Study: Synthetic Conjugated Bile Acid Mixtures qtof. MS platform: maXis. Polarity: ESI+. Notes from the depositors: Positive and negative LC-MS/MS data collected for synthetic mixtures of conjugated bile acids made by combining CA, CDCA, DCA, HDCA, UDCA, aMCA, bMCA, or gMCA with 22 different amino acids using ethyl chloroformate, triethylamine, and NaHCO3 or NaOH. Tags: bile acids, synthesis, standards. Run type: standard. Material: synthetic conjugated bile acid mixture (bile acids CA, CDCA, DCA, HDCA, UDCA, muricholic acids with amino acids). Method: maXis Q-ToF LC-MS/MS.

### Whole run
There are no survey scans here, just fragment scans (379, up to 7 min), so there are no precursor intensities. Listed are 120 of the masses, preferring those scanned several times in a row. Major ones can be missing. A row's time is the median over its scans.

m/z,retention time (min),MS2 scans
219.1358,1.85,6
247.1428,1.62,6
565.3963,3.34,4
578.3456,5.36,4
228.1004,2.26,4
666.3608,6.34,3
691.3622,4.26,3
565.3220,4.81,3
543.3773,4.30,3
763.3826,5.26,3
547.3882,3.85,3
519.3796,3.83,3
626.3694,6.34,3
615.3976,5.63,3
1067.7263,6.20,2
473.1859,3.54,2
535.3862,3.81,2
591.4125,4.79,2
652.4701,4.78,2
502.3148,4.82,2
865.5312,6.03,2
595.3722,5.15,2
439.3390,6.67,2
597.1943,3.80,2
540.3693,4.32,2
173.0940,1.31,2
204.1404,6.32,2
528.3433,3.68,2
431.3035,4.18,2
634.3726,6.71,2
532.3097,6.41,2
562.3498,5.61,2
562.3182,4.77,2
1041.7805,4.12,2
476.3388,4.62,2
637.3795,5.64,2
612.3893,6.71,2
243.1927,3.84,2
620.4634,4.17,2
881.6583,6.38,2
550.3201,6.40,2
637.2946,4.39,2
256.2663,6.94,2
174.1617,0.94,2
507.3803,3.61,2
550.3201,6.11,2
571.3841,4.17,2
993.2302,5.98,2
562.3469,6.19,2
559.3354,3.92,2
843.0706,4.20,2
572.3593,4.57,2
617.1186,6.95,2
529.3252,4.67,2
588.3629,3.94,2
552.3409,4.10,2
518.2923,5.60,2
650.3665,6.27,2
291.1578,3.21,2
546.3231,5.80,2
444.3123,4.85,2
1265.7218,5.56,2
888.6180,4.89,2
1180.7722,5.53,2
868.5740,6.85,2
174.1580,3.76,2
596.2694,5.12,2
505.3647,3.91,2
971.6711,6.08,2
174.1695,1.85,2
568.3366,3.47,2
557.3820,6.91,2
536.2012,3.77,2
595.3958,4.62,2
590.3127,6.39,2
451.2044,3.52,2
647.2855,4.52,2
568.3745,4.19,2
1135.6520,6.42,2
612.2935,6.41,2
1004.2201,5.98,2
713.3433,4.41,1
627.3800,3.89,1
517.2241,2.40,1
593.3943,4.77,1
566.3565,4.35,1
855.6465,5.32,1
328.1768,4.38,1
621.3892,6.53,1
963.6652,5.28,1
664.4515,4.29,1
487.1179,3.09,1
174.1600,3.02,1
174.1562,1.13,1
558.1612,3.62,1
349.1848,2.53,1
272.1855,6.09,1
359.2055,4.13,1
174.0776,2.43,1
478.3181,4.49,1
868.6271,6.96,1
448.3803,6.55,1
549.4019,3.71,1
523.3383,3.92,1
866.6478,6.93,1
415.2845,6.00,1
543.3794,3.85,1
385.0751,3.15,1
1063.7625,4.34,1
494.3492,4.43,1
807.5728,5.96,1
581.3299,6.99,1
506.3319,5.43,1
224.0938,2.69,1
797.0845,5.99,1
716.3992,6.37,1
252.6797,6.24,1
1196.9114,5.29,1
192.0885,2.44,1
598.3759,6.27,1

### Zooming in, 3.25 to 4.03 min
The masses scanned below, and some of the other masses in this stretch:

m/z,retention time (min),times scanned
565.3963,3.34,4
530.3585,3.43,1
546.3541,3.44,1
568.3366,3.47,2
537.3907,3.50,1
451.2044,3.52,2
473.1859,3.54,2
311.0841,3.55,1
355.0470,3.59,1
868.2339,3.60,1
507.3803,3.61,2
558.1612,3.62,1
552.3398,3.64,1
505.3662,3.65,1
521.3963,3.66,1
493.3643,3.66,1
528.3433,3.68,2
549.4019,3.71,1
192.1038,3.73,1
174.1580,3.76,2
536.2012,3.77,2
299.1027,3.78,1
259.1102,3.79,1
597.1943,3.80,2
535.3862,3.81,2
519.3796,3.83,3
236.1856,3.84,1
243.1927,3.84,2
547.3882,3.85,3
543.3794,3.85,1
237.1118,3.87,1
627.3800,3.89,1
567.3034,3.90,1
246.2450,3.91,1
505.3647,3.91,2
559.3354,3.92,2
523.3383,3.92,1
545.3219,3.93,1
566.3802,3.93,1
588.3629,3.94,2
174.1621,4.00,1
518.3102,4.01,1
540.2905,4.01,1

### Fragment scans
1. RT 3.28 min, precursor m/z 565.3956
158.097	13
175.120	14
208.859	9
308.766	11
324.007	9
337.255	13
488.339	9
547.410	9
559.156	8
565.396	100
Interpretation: Composition C30H53N4O6+; not identified further. A better scan would help confirm this.

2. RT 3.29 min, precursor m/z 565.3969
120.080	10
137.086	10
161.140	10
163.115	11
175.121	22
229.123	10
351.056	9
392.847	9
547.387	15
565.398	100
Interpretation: Composition C30H53N4O6+; not identified further. A better scan would help confirm this.

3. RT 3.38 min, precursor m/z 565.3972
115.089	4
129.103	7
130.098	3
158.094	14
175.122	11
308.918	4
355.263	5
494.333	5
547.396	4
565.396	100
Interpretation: [M+H]+ of C30H52N4O6; probably Arg-CA, CC(CCC(=O)NC(CCCNC(=N)N)C(=O)O)C1CCC2C3C(O)CC4CC(O)CCC4(C)C3CC(O)C12C or a near isomer. Class: Steroids and steroid derivatives. A better scan would help confirm this.
Assigned peaks: 565.396: precursor; 158.094: C6H12N3O2+; 130.098: C5H12N3O+; 129.103: C6H13N2O+

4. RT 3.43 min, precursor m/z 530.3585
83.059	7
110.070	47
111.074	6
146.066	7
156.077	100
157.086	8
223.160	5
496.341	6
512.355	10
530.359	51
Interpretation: C30H48N3O5+; most likely C30H47N3O5 as [M+H]+. No structure assigned.
Assigned peaks: 530.359: precursor; 512.355: C30H46N3O4+ loss of H2O; 157.086: C8H13O3+; 156.077: C6H10N3O2+; 110.070: C5H8N3+; 83.059: C4H7N2+

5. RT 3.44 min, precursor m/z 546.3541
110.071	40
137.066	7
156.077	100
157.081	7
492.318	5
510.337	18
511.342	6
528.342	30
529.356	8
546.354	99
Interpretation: C30H48N3O6+; most likely C30H47N3O6 as [M+H]+. No structure assigned. Class: Steroids and steroid derivatives.
Assigned peaks: 546.354: precursor; 528.342: C30H46N3O5+ loss of H2O; 510.337: C30H44N3O4+ loss of 2 H2O; 156.077: C6H10N3O2+; 110.071: C5H8N3+
Ranked candidates for C30H47N3O6 [M+H]+: His-CA, CC(CCC(=O)NC(Cc1cnc[nH]1)C(=O)O)C1CCC2C3C(O)CC4CC(O)CCC4(C)C3CC(O)C12C: 14%; His-bMCA, CC(CCC(=O)NC(Cc1cnc[nH]1)C(=O)O)C1CCC2C3C(O)C(O)C4CC(O)CCC4(C)C3CCC12C (in silico): 8%; something else: 78%

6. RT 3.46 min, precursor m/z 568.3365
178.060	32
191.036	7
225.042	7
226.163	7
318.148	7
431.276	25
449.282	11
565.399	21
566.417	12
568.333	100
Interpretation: Appears at about the same time as scan 5, and together they fit one molecule, C30H47N3O6, as [M+H]+ there and [M+Na]+ here. [M+Na]+ of C30H47N3O6; probably His-CA, CC(CCC(=O)NC(Cc1cnc[nH]1)C(=O)O)C1CCC2C3C(O)CC4CC(O)CCC4(C)C3CC(O)C12C or a near isomer. A better scan would help confirm this.
Assigned peaks: 568.333: precursor; 226.163: C16H20N+; 191.036: C10H7O4+

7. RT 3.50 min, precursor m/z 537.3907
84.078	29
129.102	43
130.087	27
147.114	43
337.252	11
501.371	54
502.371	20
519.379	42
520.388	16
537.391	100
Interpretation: C30H53N2O6+; most likely C30H52N2O6 as [M+H]+. No structure assigned. Class: Steroids and steroid derivatives.
Assigned peaks: 537.391: precursor; 519.379: C30H51N2O5+ loss of H2O; 501.371: C30H49N2O4+ loss of 2 H2O; 337.252: C19H33N2O3+; 147.114: C6H15N2O2+; 130.087: C6H12NO2+; 129.102: C6H13N2O+

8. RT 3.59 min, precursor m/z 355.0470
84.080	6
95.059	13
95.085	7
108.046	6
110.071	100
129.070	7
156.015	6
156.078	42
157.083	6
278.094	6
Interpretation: Fragments with one fitting formula: 84.080 C5H10N+.

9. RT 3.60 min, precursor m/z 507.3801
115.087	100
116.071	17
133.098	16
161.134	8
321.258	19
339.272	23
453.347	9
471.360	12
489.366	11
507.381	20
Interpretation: C29H51N2O5+; most likely C29H50N2O5 as [M+H]+. No structure assigned. Class: Steroids and steroid derivatives.
Assigned peaks: 507.381: precursor; 489.366: C29H49N2O4+ loss of H2O; 471.360: C29H47N2O3+ loss of 2 H2O; 453.347: C29H45N2O2+ loss of 3 H2O; 321.258: C19H33N2O2+; 161.134: C12H17+; 133.098: C5H13N2O2+; 116.071: C5H10NO2+; 115.087: C5H11N2O+
Ranked candidates for C29H50N2O5 [M+H]+: Ornithine-DCA, CC(CCC(=O)NC(CCCN)C(=O)O)C1CCC2C3CCC4CC(O)CCC4(C)C3CC(O)C12C (in silico): 9%; CC(CCC(=O)NCCCC(N)C(=O)O)C1CCC2C3C(O)CC4CC(O)CCC4(C)C3CCC12C (in silico): 3%; CC(CCC(=O)NCCCC(N)C(=O)O)C1CCC2C3CC(O)C4CC(O)CCC4(C)C3CCC12C (in silico): 3%; something else: 85%

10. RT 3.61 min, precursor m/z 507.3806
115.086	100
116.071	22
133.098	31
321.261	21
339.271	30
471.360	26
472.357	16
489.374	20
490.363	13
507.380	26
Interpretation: C29H51N2O5+; most likely C29H50N2O5 as [M+H]+. No structure assigned. Class: Steroids and steroid derivatives.
Assigned peaks: 507.380: precursor; 489.374: C29H49N2O4+ loss of H2O; 471.360: C29H47N2O3+ loss of 2 H2O; 133.098: C5H13N2O2+; 116.071: C5H10NO2+; 115.086: C5H11N2O+
Ranked candidates for C29H50N2O5 [M+H]+: Ornithine-DCA, CC(CCC(=O)NC(CCCN)C(=O)O)C1CCC2C3CCC4CC(O)CCC4(C)C3CC(O)C12C (in silico): 9%; CC(CCC(=O)NCCCC(N)C(=O)O)C1CCC2C3C(O)CC4CC(O)CCC4(C)C3CCC12C (in silico): 3%; CC(CCC(=O)NCCCC(N)C(=O)O)C1CCC2C3CC(O)C4CC(O)CCC4(C)C3CCC12C (in silico): 3%; something else: 85%

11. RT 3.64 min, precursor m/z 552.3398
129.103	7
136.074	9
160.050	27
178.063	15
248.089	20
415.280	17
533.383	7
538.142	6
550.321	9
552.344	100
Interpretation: [M+Na]+ of C30H47N3O5; probably His-CDCA, CC(CCC(=O)NC(Cc1cnc[nH]1)C(=O)O)C1CCC2C3C(O)CC4CC(O)CCC4(C)C3CCC12C or a near isomer. Class: Steroids and steroid derivatives. A better scan would help confirm this.
Assigned peaks: 552.344: precursor; 248.089: C11H15NNaO4+; 136.074: C6H11NNaO+; 129.103: C6H13N2O+

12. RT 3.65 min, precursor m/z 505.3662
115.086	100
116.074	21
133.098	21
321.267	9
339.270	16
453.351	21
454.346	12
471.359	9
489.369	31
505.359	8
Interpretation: Best ion formula, uncertain: C29H49N2O5+.
Assigned peaks: 321.267: C17H37O5+; 133.098: C5H13N2O2+; 115.086: C5H11N2O+

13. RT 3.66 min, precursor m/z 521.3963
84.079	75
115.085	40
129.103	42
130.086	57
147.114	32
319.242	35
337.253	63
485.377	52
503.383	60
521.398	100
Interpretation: Composition C30H53N2O5+; not identified further. Class: Steroids and steroid derivatives.
Assigned peaks: 521.398: precursor; 503.383: C30H51N2O4+ loss of H2O; 485.377: C30H49N2O3+ loss of 2 H2O; 337.253: C19H33N2O3+; 319.242: C19H31N2O2+; 147.114: C6H15N2O2+; 130.086: C6H12NO2+; 129.103: C6H13N2O+

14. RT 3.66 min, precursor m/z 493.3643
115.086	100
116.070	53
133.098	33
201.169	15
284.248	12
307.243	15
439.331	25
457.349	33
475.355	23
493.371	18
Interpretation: Composition C28H49N2O5+; not identified further. Class: Steroids and steroid derivatives.
Assigned peaks: 493.371: precursor; 475.355: C28H47N2O4+ loss of H2O; 457.349: C28H45N2O3+ loss of 2 H2O; 307.243: C18H31N2O2+; 133.098: C5H13N2O2+; 116.070: C5H10NO2+; 115.086: C5H11N2O+

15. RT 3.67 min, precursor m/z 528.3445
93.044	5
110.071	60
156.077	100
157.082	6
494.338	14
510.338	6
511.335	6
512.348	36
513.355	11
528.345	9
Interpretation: Composition C30H46N3O5+; not identified further. Class: Steroids and steroid derivatives.
Assigned peaks: 528.345: precursor; 510.338: C30H44N3O4+ loss of H2O; 156.077: C6H10N3O2+; 110.071: C5H8N3+; 93.044: C5H5N2+

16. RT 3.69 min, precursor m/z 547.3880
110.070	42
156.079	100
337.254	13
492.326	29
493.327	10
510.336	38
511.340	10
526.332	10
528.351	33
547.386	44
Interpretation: Best ion formula, uncertain: C30H51N4O5+. A better scan would help confirm this.
Assigned peaks: 547.386: precursor; 156.079: C6H10N3O2+; 110.070: C5H8N3+

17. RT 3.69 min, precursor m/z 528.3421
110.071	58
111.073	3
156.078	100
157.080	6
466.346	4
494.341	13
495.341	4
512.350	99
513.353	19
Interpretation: Composition C30H46N3O5+; not identified further.
Assigned peaks: 156.078: C6H10N3O2+; 110.071: C5H8N3+

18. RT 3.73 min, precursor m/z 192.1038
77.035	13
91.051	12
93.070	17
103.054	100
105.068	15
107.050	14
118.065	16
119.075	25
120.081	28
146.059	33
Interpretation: Candidate ion formulas, none certain: C11H14NO2+ 0.55. Top candidate: [M+H]+ of C11H13NO2. If C11H14NO2+: assigned product ions: 146.059 C9H8NO+, 120.081 C8H10N+, 118.065 C8H8N+, 107.050 C7H7O+, 103.054 C8H7+, 93.070 C7H9+.

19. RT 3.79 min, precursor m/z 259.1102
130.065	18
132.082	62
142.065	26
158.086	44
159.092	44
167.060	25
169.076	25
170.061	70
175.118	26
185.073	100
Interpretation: Candidate ion formulas, none certain: C11H19N2O3S+ 0.15; C14H15N2O3+ 0.08.

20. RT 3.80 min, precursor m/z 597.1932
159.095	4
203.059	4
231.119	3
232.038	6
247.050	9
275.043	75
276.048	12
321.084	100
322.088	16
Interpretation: Candidate ion formulas, none certain: C18H37N4O16S+ 0.10.

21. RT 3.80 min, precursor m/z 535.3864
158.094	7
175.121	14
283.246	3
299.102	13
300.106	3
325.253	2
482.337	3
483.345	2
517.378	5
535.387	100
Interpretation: C29H51N4O5+; most likely C29H50N4O5 as [M+H]+. No structure assigned. Class: Steroids and steroid derivatives.
Assigned peaks: 535.387: precursor; 517.378: C29H49N4O4+ loss of H2O; 482.337: C29H44N3O3+ loss of 2 H2O + NH3; 283.246: C21H31+; 175.121: C6H15N4O2+; 158.094: C6H12N3O2+
Ranked candidates for C29H50N4O5 [M+H]+: CC(CC(=O)NC(CCCNC(=N)N)C(=O)O)C1CCC2C3CC(O)C4CC(O)CCC4(C)C3CCC12C (in silico): 8%; CC(CC(=O)NC(CCCNC(=N)N)C(=O)O)C1CCC2C3C(O)CC4CC(O)CCC4(C)C3CCC12C (in silico): 6%; something else: 86%

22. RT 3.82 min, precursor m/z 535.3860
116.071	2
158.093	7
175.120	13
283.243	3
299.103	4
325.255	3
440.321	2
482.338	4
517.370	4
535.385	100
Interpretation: C29H51N4O5+; most likely C29H50N4O5 as [M+H]+. No structure assigned.
Assigned peaks: 535.385: precursor; 482.338: C29H44N3O3+ loss of 2 H2O + NH3; 440.321: C28H42NO3+; 325.255: C23H33O+; 175.120: C6H15N4O2+; 158.093: C6H12N3O2+; 116.071: C5H10NO2+
Ranked candidates for C29H50N4O5 [M+H]+: CC(CCC(=O)NC(CCCNC(=N)N)C(=O)O)C1CCC2C1CCC1C2C(O)CC2CC(O)CCC21C (in silico): 11%; something else: 89%

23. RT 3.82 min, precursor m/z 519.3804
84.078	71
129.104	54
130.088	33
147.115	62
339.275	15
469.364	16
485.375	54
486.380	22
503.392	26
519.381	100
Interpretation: Best ion formula, uncertain: C30H51N2O5+. Class: Steroids and steroid derivatives.
Assigned peaks: 469.364: C26H49N2O5+ loss of C4H2; 147.115: C6H15N2O2+; 130.088: C6H12NO2+; 129.104: C6H13N2O+
Ranked candidates: Lys-bMCA, CC(CCC(=O)NC(CCCCN)C(=O)O)C1CCC2C3C(O)C(O)C4CC(O)CCC4(C)C3CCC12C as [M+H-H2O]+ (in silico): 12%; CC(CCC(=O)NC(CCCCN)C(=O)O)C12CCC3C4C(O)CC5CC(O)CCC5(C)C4CCC31C2 as [M+H]+: 7%; CC(CCC(=O)NC(CCCCN)C(=O)O)C1CCC2C3C(=O)CC4CC(O)CCC4(C)C3CCC12C as [M+H]+ (in silico): 3%; something else: 78%

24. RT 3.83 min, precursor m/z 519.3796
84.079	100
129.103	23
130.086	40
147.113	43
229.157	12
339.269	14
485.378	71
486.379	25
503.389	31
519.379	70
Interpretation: Composition C30H51N2O5+; not identified further.

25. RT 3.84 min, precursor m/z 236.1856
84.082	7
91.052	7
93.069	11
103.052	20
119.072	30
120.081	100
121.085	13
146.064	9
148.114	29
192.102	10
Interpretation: Candidate ion formulas, none certain: C11H26NO4+ 0.47.

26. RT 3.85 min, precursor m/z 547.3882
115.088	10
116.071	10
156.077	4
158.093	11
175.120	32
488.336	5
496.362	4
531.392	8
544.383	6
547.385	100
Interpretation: Best ion formula, uncertain: C30H51N4O5+. Class: Steroids and steroid derivatives.
Assigned peaks: 547.385: precursor; 488.336: C29H46NO5+ loss of CH5N3; 175.120: C6H15N4O2+; 158.093: C6H12N3O2+; 156.077: C6H10N3O2+; 116.071: C5H10NO2+; 115.088: C5H11N2O+

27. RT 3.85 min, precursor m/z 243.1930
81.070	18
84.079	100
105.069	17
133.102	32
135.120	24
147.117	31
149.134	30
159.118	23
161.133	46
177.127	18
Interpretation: Unassigned.

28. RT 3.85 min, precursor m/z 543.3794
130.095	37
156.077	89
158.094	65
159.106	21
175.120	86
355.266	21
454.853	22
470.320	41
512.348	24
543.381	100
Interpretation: Best ion formula, uncertain: C30H52N2NaO5+. A better scan would help confirm this.
Assigned peaks: 543.381: precursor; 175.120: C9H16N2Na+; 158.094: C9H13NNa+

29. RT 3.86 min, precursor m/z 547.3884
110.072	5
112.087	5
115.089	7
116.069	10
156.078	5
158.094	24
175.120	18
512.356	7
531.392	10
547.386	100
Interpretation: Best ion formula, uncertain: C30H51N4O5+. Class: Steroids and steroid derivatives.
Assigned peaks: 547.386: precursor; 512.356: C30H46N3O4+ loss of H2O + NH3; 175.120: C6H15N4O2+; 158.094: C6H12N3O2+; 156.078: C6H10N3O2+; 115.089: C5H11N2O+; 112.087: C5H10N3+; 110.072: C5H8N3+

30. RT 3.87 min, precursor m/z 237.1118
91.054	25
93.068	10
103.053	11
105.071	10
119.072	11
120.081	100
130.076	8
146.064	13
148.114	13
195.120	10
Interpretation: Neutral losses: C5H8O4 to 105.071, C6H10O4 to 91.054.

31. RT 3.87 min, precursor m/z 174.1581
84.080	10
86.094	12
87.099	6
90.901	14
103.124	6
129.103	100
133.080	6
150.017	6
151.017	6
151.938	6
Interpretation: Best ion formula, uncertain: C8H20N3O+. A better scan would help confirm this.
Assigned peaks: 129.103: C6H13N2O+ loss of C2H7N; 103.124: C5H15N2+ loss of C3H5NO; 84.080: C5H10N+ loss of C3H10N2O
Ranked candidates for C8H19N3O [M+H]+: 1-[3-(dimethylamino)propyl]-3-ethylurea, CCNC(=O)NCCCN(C)C: 14%; something else: 86%

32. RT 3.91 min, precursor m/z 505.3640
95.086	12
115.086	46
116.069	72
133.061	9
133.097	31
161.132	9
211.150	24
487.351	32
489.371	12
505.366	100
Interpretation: Best ion formula, uncertain: C29H49N2O5+.
Assigned peaks: 505.366: precursor; 487.351: C29H47N2O4+ loss of H2O; 211.150: C16H19+; 161.132: C12H17+; 133.097: C5H13N2O2+; 133.061: C4H9N2O3+; 115.086: C5H11N2O+; 95.086: C7H11+

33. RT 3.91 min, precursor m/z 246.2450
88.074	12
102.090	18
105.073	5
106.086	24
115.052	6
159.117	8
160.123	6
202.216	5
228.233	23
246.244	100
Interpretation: Best ion formula, uncertain: C14H32NO2+.

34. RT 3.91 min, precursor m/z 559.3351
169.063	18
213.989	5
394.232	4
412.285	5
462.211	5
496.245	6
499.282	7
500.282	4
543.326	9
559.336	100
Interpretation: Best ion formula, uncertain: C29H48N2NaO7+. A better scan would help confirm this.
Assigned peaks: 559.336: precursor; 499.282: C26H40N2NaO6+ loss of C3H8O

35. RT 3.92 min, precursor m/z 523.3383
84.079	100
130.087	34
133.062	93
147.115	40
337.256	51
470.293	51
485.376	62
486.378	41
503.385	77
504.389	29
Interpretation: Composition C28H47N2O7+; not identified further.

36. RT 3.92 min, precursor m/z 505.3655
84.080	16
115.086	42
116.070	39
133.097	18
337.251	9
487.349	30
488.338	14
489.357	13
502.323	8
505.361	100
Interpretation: Best ion formula, uncertain: C29H49N2O5+.
Assigned peaks: 505.361: precursor; 488.338: C29H46NO5+ loss of NH3; 337.251: C19H33N2O3+; 133.097: C5H13N2O2+; 116.070: C5H10NO2+; 115.086: C5H11N2O+; 84.080: C5H10N+

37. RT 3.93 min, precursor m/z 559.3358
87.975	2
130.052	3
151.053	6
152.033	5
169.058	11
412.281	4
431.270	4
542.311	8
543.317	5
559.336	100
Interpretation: Best ion formula, uncertain: C29H48N2NaO7+. Class: Steroids and steroid derivatives.
Assigned peaks: 559.336: precursor; 542.311: C29H45NNaO7+ loss of NH3; 169.058: C5H10N2NaO3+; 152.033: C5H7NNaO3+; 130.052: C5H8NO3+

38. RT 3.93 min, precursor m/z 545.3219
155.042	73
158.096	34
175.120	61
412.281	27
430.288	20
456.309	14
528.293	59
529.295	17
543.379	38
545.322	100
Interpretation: Best ion formula, uncertain: C28H46N2NaO7+.
Assigned peaks: 545.322: precursor; 528.293: C28H43NNaO7+ loss of NH3; 175.120: C9H16N2Na+; 155.042: C4H8N2NaO3+

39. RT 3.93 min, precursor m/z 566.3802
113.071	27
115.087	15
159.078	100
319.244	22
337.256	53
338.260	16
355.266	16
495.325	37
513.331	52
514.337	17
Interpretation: C30H52N3O7+; most likely C30H51N3O7 as [M+H]+. No structure assigned. Class: Steroids and steroid derivatives.
Assigned peaks: 513.331: C30H45N2O5+ loss of 2 H2O + NH3; 495.325: C30H43N2O4+; 355.266: C24H35O2+; 159.078: C6H11N2O3+; 115.087: C5H11N2O+; 113.071: C5H9N2O+

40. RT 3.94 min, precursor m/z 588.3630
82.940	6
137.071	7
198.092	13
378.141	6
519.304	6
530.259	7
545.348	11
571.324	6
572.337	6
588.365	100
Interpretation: Appears at about the same time as scan 39, and the two masses fit one molecule, C30H51N3O7, as [M+H]+ there and [M+Na]+ here. So this ion is probably C30H51N3NaO7+.
Assigned peaks: 588.365: precursor; 572.337: C29H47N3NaO7+ loss of CH4

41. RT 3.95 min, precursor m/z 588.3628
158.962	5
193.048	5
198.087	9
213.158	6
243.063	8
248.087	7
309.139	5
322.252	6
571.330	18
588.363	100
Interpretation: Elutes with scan 39, and together they fit one molecule, C30H51N3O7, as [M+H]+ there and [M+Na]+ here. So this ion is probably C30H51N3NaO7+.
Assigned peaks: 588.363: precursor; 213.158: C9H22N2NaO2+

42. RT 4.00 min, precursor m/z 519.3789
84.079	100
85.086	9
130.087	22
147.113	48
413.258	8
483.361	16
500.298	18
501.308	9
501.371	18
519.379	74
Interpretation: Composition C30H51N2O5+; not identified further.

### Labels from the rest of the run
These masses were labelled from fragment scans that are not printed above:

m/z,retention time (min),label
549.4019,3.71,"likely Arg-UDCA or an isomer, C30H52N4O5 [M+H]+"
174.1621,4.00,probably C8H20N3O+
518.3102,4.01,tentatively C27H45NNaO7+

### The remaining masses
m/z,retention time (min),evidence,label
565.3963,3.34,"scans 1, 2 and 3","likely Arg-CA or an isomer, C30H52N4O6 [M+H]+"
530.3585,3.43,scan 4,probably C30H47N3O5 [M+H]+
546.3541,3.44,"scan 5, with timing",probably [M+H]+ of the molecule that gives 568.3366 (likely His-CA or an isomer)
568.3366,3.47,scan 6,"likely His-CA or an isomer, C30H47N3O6 [M+Na]+"
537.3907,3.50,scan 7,probably C30H52N2O6 [M+H]+
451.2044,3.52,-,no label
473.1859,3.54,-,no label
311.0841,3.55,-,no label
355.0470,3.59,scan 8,no label
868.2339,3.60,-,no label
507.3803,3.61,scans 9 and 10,probably C29H50N2O5 [M+H]+
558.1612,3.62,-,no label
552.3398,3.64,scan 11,"likely His-CDCA or an isomer, C30H47N3O5 [M+Na]+"
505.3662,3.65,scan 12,tentatively C29H49N2O5+
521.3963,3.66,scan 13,C30H53N2O5+
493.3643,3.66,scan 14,C28H49N2O5+
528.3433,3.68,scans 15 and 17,C30H46N3O5+
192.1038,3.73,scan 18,no label
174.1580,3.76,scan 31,tentatively C8H20N3O+
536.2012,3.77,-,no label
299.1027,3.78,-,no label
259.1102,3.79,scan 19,no label
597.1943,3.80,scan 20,no label
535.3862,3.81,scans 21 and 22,probably C29H50N4O5 [M+H]+
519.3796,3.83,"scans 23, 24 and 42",tentatively C30H51N2O5+
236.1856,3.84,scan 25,no label
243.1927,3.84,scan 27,no label
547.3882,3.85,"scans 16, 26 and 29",tentatively C30H51N4O5+
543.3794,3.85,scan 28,tentatively C30H52N2NaO5+
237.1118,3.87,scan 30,no label
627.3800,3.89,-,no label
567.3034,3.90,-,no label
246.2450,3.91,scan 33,tentatively C14H32NO2+
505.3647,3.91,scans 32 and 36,tentatively C29H49N2O5+
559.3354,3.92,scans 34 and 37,tentatively C29H48N2NaO7+
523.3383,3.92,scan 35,probably C28H47N2O7+
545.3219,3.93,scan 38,tentatively C28H46N2NaO7+
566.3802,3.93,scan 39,probably C30H51N3O7 [M+H]+
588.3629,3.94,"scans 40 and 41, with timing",probably [M+Na]+ of the molecule that gives 566.3802 (C30H51N3O7)
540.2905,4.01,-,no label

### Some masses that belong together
- At 3.47 min, 2 masses probably come from one molecule, likely His-CA or an isomer (C30H47N3O6): 568.3366 [M+Na]+ and 546.3541 [M+H]+.
- At 3.93 min, 2 masses probably come from one molecule, C30H51N3O7: 566.3802 [M+H]+ and 588.3629 [M+Na]+.